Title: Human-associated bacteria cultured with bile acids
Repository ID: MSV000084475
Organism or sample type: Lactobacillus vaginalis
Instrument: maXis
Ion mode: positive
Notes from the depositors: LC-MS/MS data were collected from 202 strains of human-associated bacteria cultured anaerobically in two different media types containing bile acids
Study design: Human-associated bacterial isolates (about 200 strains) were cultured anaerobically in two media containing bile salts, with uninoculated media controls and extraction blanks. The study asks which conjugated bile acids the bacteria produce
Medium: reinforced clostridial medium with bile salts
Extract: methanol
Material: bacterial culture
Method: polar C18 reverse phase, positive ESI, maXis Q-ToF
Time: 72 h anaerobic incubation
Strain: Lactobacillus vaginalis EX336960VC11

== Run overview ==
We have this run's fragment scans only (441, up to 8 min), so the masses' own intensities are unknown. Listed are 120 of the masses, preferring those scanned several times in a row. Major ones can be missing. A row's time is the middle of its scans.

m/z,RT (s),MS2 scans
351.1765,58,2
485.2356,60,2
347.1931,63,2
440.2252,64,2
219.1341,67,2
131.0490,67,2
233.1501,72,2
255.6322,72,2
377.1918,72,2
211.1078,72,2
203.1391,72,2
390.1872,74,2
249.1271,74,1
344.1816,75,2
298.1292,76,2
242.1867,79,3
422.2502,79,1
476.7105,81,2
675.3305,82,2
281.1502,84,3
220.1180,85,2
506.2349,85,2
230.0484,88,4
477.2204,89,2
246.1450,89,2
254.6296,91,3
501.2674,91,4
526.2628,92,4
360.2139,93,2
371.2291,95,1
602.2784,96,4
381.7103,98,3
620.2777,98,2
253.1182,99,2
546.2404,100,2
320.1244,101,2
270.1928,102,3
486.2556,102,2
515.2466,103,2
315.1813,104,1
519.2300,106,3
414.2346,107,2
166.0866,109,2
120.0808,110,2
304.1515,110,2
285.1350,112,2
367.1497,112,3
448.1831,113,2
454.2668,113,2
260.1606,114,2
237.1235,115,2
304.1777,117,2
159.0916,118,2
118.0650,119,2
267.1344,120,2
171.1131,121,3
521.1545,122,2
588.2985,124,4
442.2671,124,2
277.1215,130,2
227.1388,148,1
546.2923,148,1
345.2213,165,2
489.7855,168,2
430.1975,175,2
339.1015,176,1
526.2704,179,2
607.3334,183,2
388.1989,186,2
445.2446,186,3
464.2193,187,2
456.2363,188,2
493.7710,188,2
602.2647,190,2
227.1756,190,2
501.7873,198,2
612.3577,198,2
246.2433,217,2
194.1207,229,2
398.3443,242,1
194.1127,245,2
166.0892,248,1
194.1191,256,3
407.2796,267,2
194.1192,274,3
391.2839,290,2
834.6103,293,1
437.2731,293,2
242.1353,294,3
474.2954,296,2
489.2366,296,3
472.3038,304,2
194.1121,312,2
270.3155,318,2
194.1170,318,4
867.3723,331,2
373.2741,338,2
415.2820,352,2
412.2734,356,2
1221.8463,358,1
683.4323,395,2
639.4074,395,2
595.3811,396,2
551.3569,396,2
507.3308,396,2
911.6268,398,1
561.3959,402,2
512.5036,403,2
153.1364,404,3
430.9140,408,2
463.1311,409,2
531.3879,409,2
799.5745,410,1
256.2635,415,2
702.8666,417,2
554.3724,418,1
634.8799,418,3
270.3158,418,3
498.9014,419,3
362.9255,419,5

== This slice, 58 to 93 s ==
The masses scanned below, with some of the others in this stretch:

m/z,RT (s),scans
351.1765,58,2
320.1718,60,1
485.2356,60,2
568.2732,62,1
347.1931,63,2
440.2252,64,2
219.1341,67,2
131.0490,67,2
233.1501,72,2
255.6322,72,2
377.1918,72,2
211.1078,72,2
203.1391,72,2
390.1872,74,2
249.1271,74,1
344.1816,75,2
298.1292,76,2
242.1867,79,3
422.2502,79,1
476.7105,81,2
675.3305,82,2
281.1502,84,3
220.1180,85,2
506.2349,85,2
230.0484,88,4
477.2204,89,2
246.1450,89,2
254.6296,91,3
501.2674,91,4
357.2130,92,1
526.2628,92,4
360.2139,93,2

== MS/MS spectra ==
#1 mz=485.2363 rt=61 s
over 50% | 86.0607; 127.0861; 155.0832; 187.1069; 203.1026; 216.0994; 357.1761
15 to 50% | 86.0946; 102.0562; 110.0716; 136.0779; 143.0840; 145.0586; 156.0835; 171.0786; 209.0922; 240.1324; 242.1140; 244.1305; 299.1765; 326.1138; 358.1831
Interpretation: Tentative composition C20H33N6O8+. This scan alone may not settle the call. (p = 0.65).
Assigned peaks: 358.1831 C15H26N4O6+•; 357.1761 C15H25N4O6+ (loss of C5H8N2O2); 326.1138 C17H16N3O4+; 299.1765 C18H23N2O2+ (loss of C2H10N4O6); 242.1140 C10H16N3O4+; 209.0922 C10H13N2O3+; 203.1026 C8H15N2O4+; 187.1069 C8H15N2O3+; 171.0786 C10H9N3+•; 127.0861 C6H11N2O+; 110.0716 C5H8N3+; 86.0607 C4H8NO+

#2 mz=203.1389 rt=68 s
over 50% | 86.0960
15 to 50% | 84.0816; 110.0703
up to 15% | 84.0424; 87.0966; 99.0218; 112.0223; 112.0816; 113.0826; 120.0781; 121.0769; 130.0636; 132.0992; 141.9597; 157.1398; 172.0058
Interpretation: Likely formula C9H18N2O3 ([M+H]+, ion C9H19N2O3+). (p = 0.84).
Assigned peaks: 121.0769 C7H9N2+; 86.0960 C5H12N+ (loss of C4H7NO3); 84.0816 C5H10N+ (loss of C4H9NO3)

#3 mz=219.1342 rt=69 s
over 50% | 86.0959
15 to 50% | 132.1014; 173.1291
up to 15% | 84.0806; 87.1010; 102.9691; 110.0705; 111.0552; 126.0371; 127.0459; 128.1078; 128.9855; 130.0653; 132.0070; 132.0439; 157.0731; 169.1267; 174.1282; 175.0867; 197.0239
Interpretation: Likely formula C9H18N2O4 ([M+H]+, ion C9H19N2O4+). (p = 0.90).
Candidates for C9H18N2O4 [M+H]+, with the chance of each: Serylleucine, CC(C)CC(NC(=O)C(N)CO)C(=O)O: 0.12; CC(C)CC(NC(=O)C(O)CN)C(=O)O: 0.06; Ser-Ile, CCC(C)C(NC(=O)C(N)CO)C(=O)O: 0.04; other: 0.78
Assigned peaks: 173.1291 C8H17N2O2+ (loss of CH2O2); 132.1014 C6H14NO2+ (loss of C3H5NO2); 130.0653 C9H8N+; 128.1078 C7H14NO+ (loss of C2H5NO3); 111.0552 C5H7N2O+; 86.0959 C5H12N+ (loss of C4H7NO4); 84.0806 C5H10N+ (loss of C4H9NO4)

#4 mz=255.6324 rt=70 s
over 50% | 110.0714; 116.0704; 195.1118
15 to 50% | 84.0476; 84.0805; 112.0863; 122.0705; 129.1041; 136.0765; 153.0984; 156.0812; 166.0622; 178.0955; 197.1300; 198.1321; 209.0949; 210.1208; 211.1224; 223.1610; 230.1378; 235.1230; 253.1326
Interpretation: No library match. No formula scored well.

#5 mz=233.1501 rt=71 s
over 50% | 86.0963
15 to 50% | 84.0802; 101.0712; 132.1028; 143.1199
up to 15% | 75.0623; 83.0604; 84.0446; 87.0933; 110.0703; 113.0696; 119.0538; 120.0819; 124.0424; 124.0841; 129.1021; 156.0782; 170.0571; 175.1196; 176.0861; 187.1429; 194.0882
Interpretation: Likely formula C10H20N2O4 ([M+H]+, ion C10H21N2O4+). (p = 0.83). Likely class: Carboxylic acids and derivatives.
Assigned peaks: 187.1429 C9H19N2O2+ (loss of CH2O2); 132.1028 C6H14NO2+ (loss of C4H7NO2); 129.1021 C6H13N2O+ (loss of C4H8O3); 101.0712 C4H9N2O+ (loss of C6H12O3); 86.0963 C5H12N+ (loss of C5H9NO4); 84.0802 C5H10N+ (loss of C5H11NO4); 84.0446 C4H6NO+ (loss of C6H15NO3); 83.0604 C4H7N2+ (loss of C6H14O4)

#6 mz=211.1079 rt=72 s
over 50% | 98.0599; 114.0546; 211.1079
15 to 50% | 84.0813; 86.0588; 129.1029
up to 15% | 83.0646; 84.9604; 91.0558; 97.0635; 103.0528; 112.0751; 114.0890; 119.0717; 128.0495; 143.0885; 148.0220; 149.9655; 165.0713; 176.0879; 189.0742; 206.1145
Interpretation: Likely formula C10H14N2O3 ([M+H]+, ion C10H15N2O3+). (p = 0.81).
Candidates for C10H14N2O3 [M+H]+, with the chance of each: Cyclic-Pro-hyp, O=C1C2CC(O)CN2C(=O)C2CCCN12: 0.07; CC1CC(N2CC=C(CO)C2=O)NC1=O (in silico): 0.05; other: 0.88
Assigned peaks: 211.1079 precursor; 129.1029 C6H13N2O+ (loss of C4H2O2); 128.0495 C9H6N+; 114.0546 C5H8NO2+ (loss of C5H7NO); 112.0751 C6H10NO+ (loss of C4H5NO2); 98.0599 C5H8NO+ (loss of C5H7NO2); 84.0813 C5H10N+ (loss of C5H5NO3)

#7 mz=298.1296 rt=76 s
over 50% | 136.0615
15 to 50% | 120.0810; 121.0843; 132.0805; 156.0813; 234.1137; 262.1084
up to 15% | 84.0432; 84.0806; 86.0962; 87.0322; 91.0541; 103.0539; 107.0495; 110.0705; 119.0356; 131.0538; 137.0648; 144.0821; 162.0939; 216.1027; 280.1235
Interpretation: Likely formula C14H19NO6 ([M+H]+, ion C14H20NO6+). (p = 0.88).
Candidates for C14H19NO6 [M+H]+, with the chance of each: O=C(O)C(Cc1ccccc1)NCC1(O)OCC(O)C1O: 0.38; O=CC(O)C(O)C(O)CNC(Cc1ccccc1)C(=O)O (in silico): 0.03; other: 0.59
Assigned peaks: 262.1084 C14H16NO4+ (loss of 2 H2O); 234.1137 C13H16NO3+ (loss of CH2O2 + H2O); 216.1027 C13H14NO2+; 156.0813 C11H10N+; 132.0805 C9H10N+ (loss of C5H10O6); 120.0810 C8H10N+ (loss of C6H10O6); 107.0495 C7H7O+ (loss of C7H13NO5); 103.0539 C8H7+ (loss of C6H13NO6); 91.0541 C7H7+; 86.0962 C5H12N+; 84.0806 C5H10N+

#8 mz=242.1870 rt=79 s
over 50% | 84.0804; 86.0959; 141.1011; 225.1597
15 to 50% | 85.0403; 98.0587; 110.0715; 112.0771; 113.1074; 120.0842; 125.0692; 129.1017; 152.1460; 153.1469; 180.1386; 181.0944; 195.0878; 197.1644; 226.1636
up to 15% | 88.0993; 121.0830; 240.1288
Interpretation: Tentative composition C12H24N3O2+. (p = 0.59).
Candidates, with the chance of each: 3-(4-aminobutyl)-6-(2-methylpropyl)piperazine-2,5-dione, CC(C)CC1NC(=O)C(CCCCN)NC1=O as [M+H]+: 0.12; H-Lys-Leu-OH, CC(C)CC(NC(=O)C(N)CCCCN)C(=O)O as [M+H-H2O]+: 0.03; other: 0.85
Assigned peaks: 225.1597 C12H21N2O2+ (loss of NH3); 197.1644 C11H21N2O+ (loss of CH3NO); 180.1386 C11H18NO+ (loss of CH6N2O); 129.1017 C6H13N2O+ (loss of C6H11NO); 113.1074 C6H13N2+ (loss of C6H11NO2); 110.0715 C5H8N3+ (loss of C7H16O2); 86.0959 C5H12N+ (loss of C7H12N2O2); 85.0403 C3H5N2O+ (loss of C9H19NO); 84.0804 C5H10N+ (loss of C7H14N2O2)

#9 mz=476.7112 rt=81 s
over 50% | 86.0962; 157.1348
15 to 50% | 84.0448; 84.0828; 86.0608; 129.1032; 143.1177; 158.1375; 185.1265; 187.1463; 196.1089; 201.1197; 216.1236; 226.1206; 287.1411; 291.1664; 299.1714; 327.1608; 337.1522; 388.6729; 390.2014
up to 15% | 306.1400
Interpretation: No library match. No formula scored well. Fragments with one fitting formula: 86.0962 C5H12N+, 86.0608 C4H8NO+, 84.0448 C4H6NO+.

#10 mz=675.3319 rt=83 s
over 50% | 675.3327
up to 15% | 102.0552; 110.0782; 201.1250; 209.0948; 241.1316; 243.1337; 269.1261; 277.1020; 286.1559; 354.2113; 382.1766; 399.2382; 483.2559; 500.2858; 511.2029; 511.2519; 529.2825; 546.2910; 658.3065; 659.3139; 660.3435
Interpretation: Likely formula C27H46N8O12 ([M+H]+, ion C27H47N8O12+). This scan alone may not settle the call. (p = 0.79).
Candidates for C27H46N8O12 [M+H]+, with the chance of each: CC(C)CC(NC(=O)C(CCC(=O)O)NC(=O)C(N)CCCN=C(N)N)C(=O)NC(CCC(=O)O)C(=O)NC(CCC(=O)O)C(=O)O: 0.12; CCC(C)C(NC(=O)C(CCC(=O)O)NC(=O)C(N)CCCNC(=N)N)C(=O)NC(CCC(=O)O)C(=O)NC(CCC(=O)O)C(=O)O (in silico): 0.03; other: 0.85
Assigned peaks: 675.3327 precursor; 659.3139 C27H45N7O12+•; 658.3065 C27H44N7O12+ (loss of NH3); 529.2825 C19H41N6O11+ (loss of C8H6N2O); 511.2029 C22H31N4O10+ (loss of C5H16N4O2); 286.1559 C16H20N3O2+; 269.1261 C12H13N8+; 243.1337 C11H19N2O4+; 209.0948 C13H11N3+•; 201.1250 C12H15N3+•; 102.0552 C4H8NO2+

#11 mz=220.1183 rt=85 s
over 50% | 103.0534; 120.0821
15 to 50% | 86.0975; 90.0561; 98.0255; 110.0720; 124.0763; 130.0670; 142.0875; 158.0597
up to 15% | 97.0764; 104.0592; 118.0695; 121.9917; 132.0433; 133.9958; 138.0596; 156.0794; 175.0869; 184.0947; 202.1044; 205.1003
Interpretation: Tentative composition C9H18NO5+.

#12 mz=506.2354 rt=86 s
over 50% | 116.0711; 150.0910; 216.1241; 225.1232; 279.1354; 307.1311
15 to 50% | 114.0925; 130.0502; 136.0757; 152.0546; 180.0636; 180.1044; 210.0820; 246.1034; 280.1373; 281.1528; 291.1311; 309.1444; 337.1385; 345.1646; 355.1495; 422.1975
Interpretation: Likely formula C21H35N3O11 ([M+H]+, ion C21H36N3O11+). (p = 0.71).
Candidates for C21H35N3O11 [M+H]+, with the chance of each: CC(C)C(NCC(=O)C(O)C(O)C(O)CO)C(=O)NC(CCC(=O)O)C(=O)N1CCCC1C(=O)O (in silico): 0.13; other: 0.87
Assigned peaks: 355.1495 C16H23N2O7+ (loss of C5H13NO4); 345.1646 C15H25N2O7+ (loss of C6H11NO4); 309.1444 C15H21N2O5+ (loss of C6H15NO6); 281.1528 C19H21O2+; 279.1354 C14H19N2O4+; 246.1034 C16H12N3+; 225.1232 C11H17N2O3+; 216.1241 C10H18NO4+; 152.0546 C4H10NO5+; 150.0910 C9H12NO+; 136.0757 C8H10NO+; 130.0502 C5H8NO3+; 116.0711 C5H10NO2+

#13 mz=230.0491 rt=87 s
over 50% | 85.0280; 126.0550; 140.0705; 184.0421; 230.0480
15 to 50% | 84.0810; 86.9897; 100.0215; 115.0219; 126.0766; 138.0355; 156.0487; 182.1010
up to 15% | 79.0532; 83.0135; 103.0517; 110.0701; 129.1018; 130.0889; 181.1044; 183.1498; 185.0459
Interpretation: Likely formula C9H11NO4S ([M+H]+, ion C9H12NO4S+). (p = 0.70).
Assigned peaks: 230.0480 precursor; 184.0421 C8H10NO2S+ (loss of CH2O2); 156.0487 C7H10NOS+ (loss of C2H2O3); 140.0705 C7H10NO2+ (loss of C2H2O2S); 126.0550 C6H8NO2+ (loss of C3H4O2S); 115.0219 C5H7OS+ (loss of C4H5NO3); 100.0215 C4H6NS+ (loss of C5H6O4); 86.9897 C3H3OS+ (loss of C6H9NO3); 85.0280 C4H5O2+ (loss of C5H7NO2S); 84.0810 C5H10N+ (loss of C4H2O4S); 83.0135 C4H3O2+ (loss of C5H9NO2S); 79.0532 C6H7+ (loss of C3H5NO4S)

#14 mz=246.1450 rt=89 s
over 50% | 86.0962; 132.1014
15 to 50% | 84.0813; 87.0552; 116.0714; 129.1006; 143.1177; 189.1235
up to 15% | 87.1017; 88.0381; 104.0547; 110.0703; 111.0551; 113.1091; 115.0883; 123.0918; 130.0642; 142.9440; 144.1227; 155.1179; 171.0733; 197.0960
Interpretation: Likely formula C10H19N3O4 ([M+H]+, ion C10H20N3O4+). (p = 0.85).
Candidates for C10H19N3O4 [M+H]+, with the chance of each: Gly-Gly-Leu, CC(C)CC(NC(=O)CNC(=O)CN)C(=O)O: 0.14; Gly-Gly-Ile, CCC(C)C(NC(=O)CNC(=O)CN)C(=O)O: 0.11; Gly-Leu-Gly, CC(C)CC(NC(=O)CN)C(=O)NCC(=O)O: 0.07; other: 0.68
Assigned peaks: 189.1235 C8H17N2O3+ (loss of C2H3NO); 155.1179 C8H15N2O+ (loss of C2H5NO3); 143.1177 C7H15N2O+ (loss of C3H5NO3); 132.1014 C6H14NO2+ (loss of C4H6N2O2); 130.0642 C9H8N+; 123.0918 C7H11N2+ (loss of C3H9NO4); 116.0714 C5H10NO2+ (loss of C5H10N2O2); 111.0551 C5H7N2O+ (loss of C5H13NO3); 110.0703 C5H8N3+ (loss of C5H12O4); 87.0552 C3H7N2O+ (loss of C7H13NO3); 86.0962 C5H12N+ (loss of C5H8N2O4); 84.0813 C5H10N+ (loss of C5H10N2O4)

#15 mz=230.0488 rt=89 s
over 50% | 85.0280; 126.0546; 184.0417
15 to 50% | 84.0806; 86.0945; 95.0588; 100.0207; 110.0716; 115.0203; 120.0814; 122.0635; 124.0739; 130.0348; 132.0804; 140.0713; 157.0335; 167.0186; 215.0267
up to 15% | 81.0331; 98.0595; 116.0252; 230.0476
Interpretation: Ion formula C9H12NO4S+; adduct and structure open. (p = 0.97). Likely class: Carboxylic acids and derivatives. This scan alone may not settle the call.
Assigned peaks: 230.0476 precursor; 184.0417 C8H10NO2S+ (loss of CH2O2); 140.0713 C7H10NO2+ (loss of C2H2O2S); 132.0804 C9H10N+ (loss of H2O4S); 126.0546 C6H8NO2+ (loss of C3H4O2S); 120.0814 C8H10N+ (loss of CH2O4S); 115.0203 C5H7OS+ (loss of C4H5NO3); 100.0207 C4H6NS+ (loss of C5H6O4); 98.0595 C5H8NO+ (loss of C4H4O3S); 85.0280 C4H5O2+ (loss of C5H7NO2S); 84.0806 C5H10N+ (loss of C4H2O4S); 81.0331 C5H5O+ (loss of C4H7NO3S)

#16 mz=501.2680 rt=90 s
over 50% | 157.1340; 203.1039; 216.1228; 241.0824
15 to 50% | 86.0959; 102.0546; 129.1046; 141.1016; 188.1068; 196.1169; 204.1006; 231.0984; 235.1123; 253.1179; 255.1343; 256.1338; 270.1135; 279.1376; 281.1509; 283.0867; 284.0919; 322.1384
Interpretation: Likely formula C21H36N6O8 ([M+H]+, ion C21H37N6O8+). This scan alone may not settle the call. (p = 0.91).
Candidates for C21H36N6O8 [M+H]+, with the chance of each: CC(C)CC(NC(=O)C(C)N)C(=O)NC(CC(N)=O)C(=O)N1CCCC1C(=O)NC(CO)C(=O)O (in silico): 0.06; CCC(C)C(NC(=O)C(C)N)C(=O)NC(CC(N)=O)C(=O)N1CCCC1C(=O)NC(CO)C(=O)O (in silico): 0.04; other: 0.90
Assigned peaks: 283.0867 C7H15N4O8+; 281.1509 C14H21N2O4+; 270.1135 C16H16NO3+; 256.1338 C16H18NO2+; 253.1179 C12H17N2O4+; 235.1123 C17H15O+; 216.1228 C10H18NO4+; 204.1006 C10H12N4O+•; 203.1039 C9H11N6+; 188.1068 C12H14NO+; 157.1340 C8H17N2O+; 141.1016 C7H13N2O+; 102.0546 C4H8NO2+; 86.0959 C5H12N+

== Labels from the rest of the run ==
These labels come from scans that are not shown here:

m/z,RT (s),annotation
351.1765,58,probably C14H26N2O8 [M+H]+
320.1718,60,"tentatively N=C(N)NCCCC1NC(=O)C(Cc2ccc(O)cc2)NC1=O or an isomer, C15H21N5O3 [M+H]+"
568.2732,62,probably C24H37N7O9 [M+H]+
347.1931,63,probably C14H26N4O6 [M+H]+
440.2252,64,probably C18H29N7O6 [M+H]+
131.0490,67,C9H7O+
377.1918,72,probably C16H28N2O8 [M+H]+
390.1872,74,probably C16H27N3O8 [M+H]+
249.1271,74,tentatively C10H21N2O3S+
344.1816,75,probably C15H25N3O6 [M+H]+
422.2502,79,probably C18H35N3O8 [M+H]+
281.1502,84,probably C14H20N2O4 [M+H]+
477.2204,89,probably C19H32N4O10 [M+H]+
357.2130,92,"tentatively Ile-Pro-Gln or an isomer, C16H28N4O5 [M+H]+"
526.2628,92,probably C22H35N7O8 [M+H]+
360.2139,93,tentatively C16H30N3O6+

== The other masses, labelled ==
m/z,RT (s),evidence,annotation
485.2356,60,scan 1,tentatively C20H33N6O8+
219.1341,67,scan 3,probably C9H18N2O4 [M+H]+
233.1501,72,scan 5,probably C10H20N2O4 [M+H]+
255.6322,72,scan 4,no label
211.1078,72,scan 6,probably C10H14N2O3 [M+H]+
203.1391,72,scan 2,probably C9H18N2O3 [M+H]+
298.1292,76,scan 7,probably C14H19NO6 [M+H]+
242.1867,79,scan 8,tentatively C12H24N3O2+
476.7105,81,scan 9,no label
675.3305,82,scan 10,probably C27H46N8O12 [M+H]+
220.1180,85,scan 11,tentatively C9H18NO5+
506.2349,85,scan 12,probably C21H35N3O11 [M+H]+
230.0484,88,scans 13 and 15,probably C9H11NO4S [M+H]+
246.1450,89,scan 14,probably C10H19N3O4 [M+H]+
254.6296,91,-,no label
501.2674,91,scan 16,probably C21H36N6O8 [M+H]+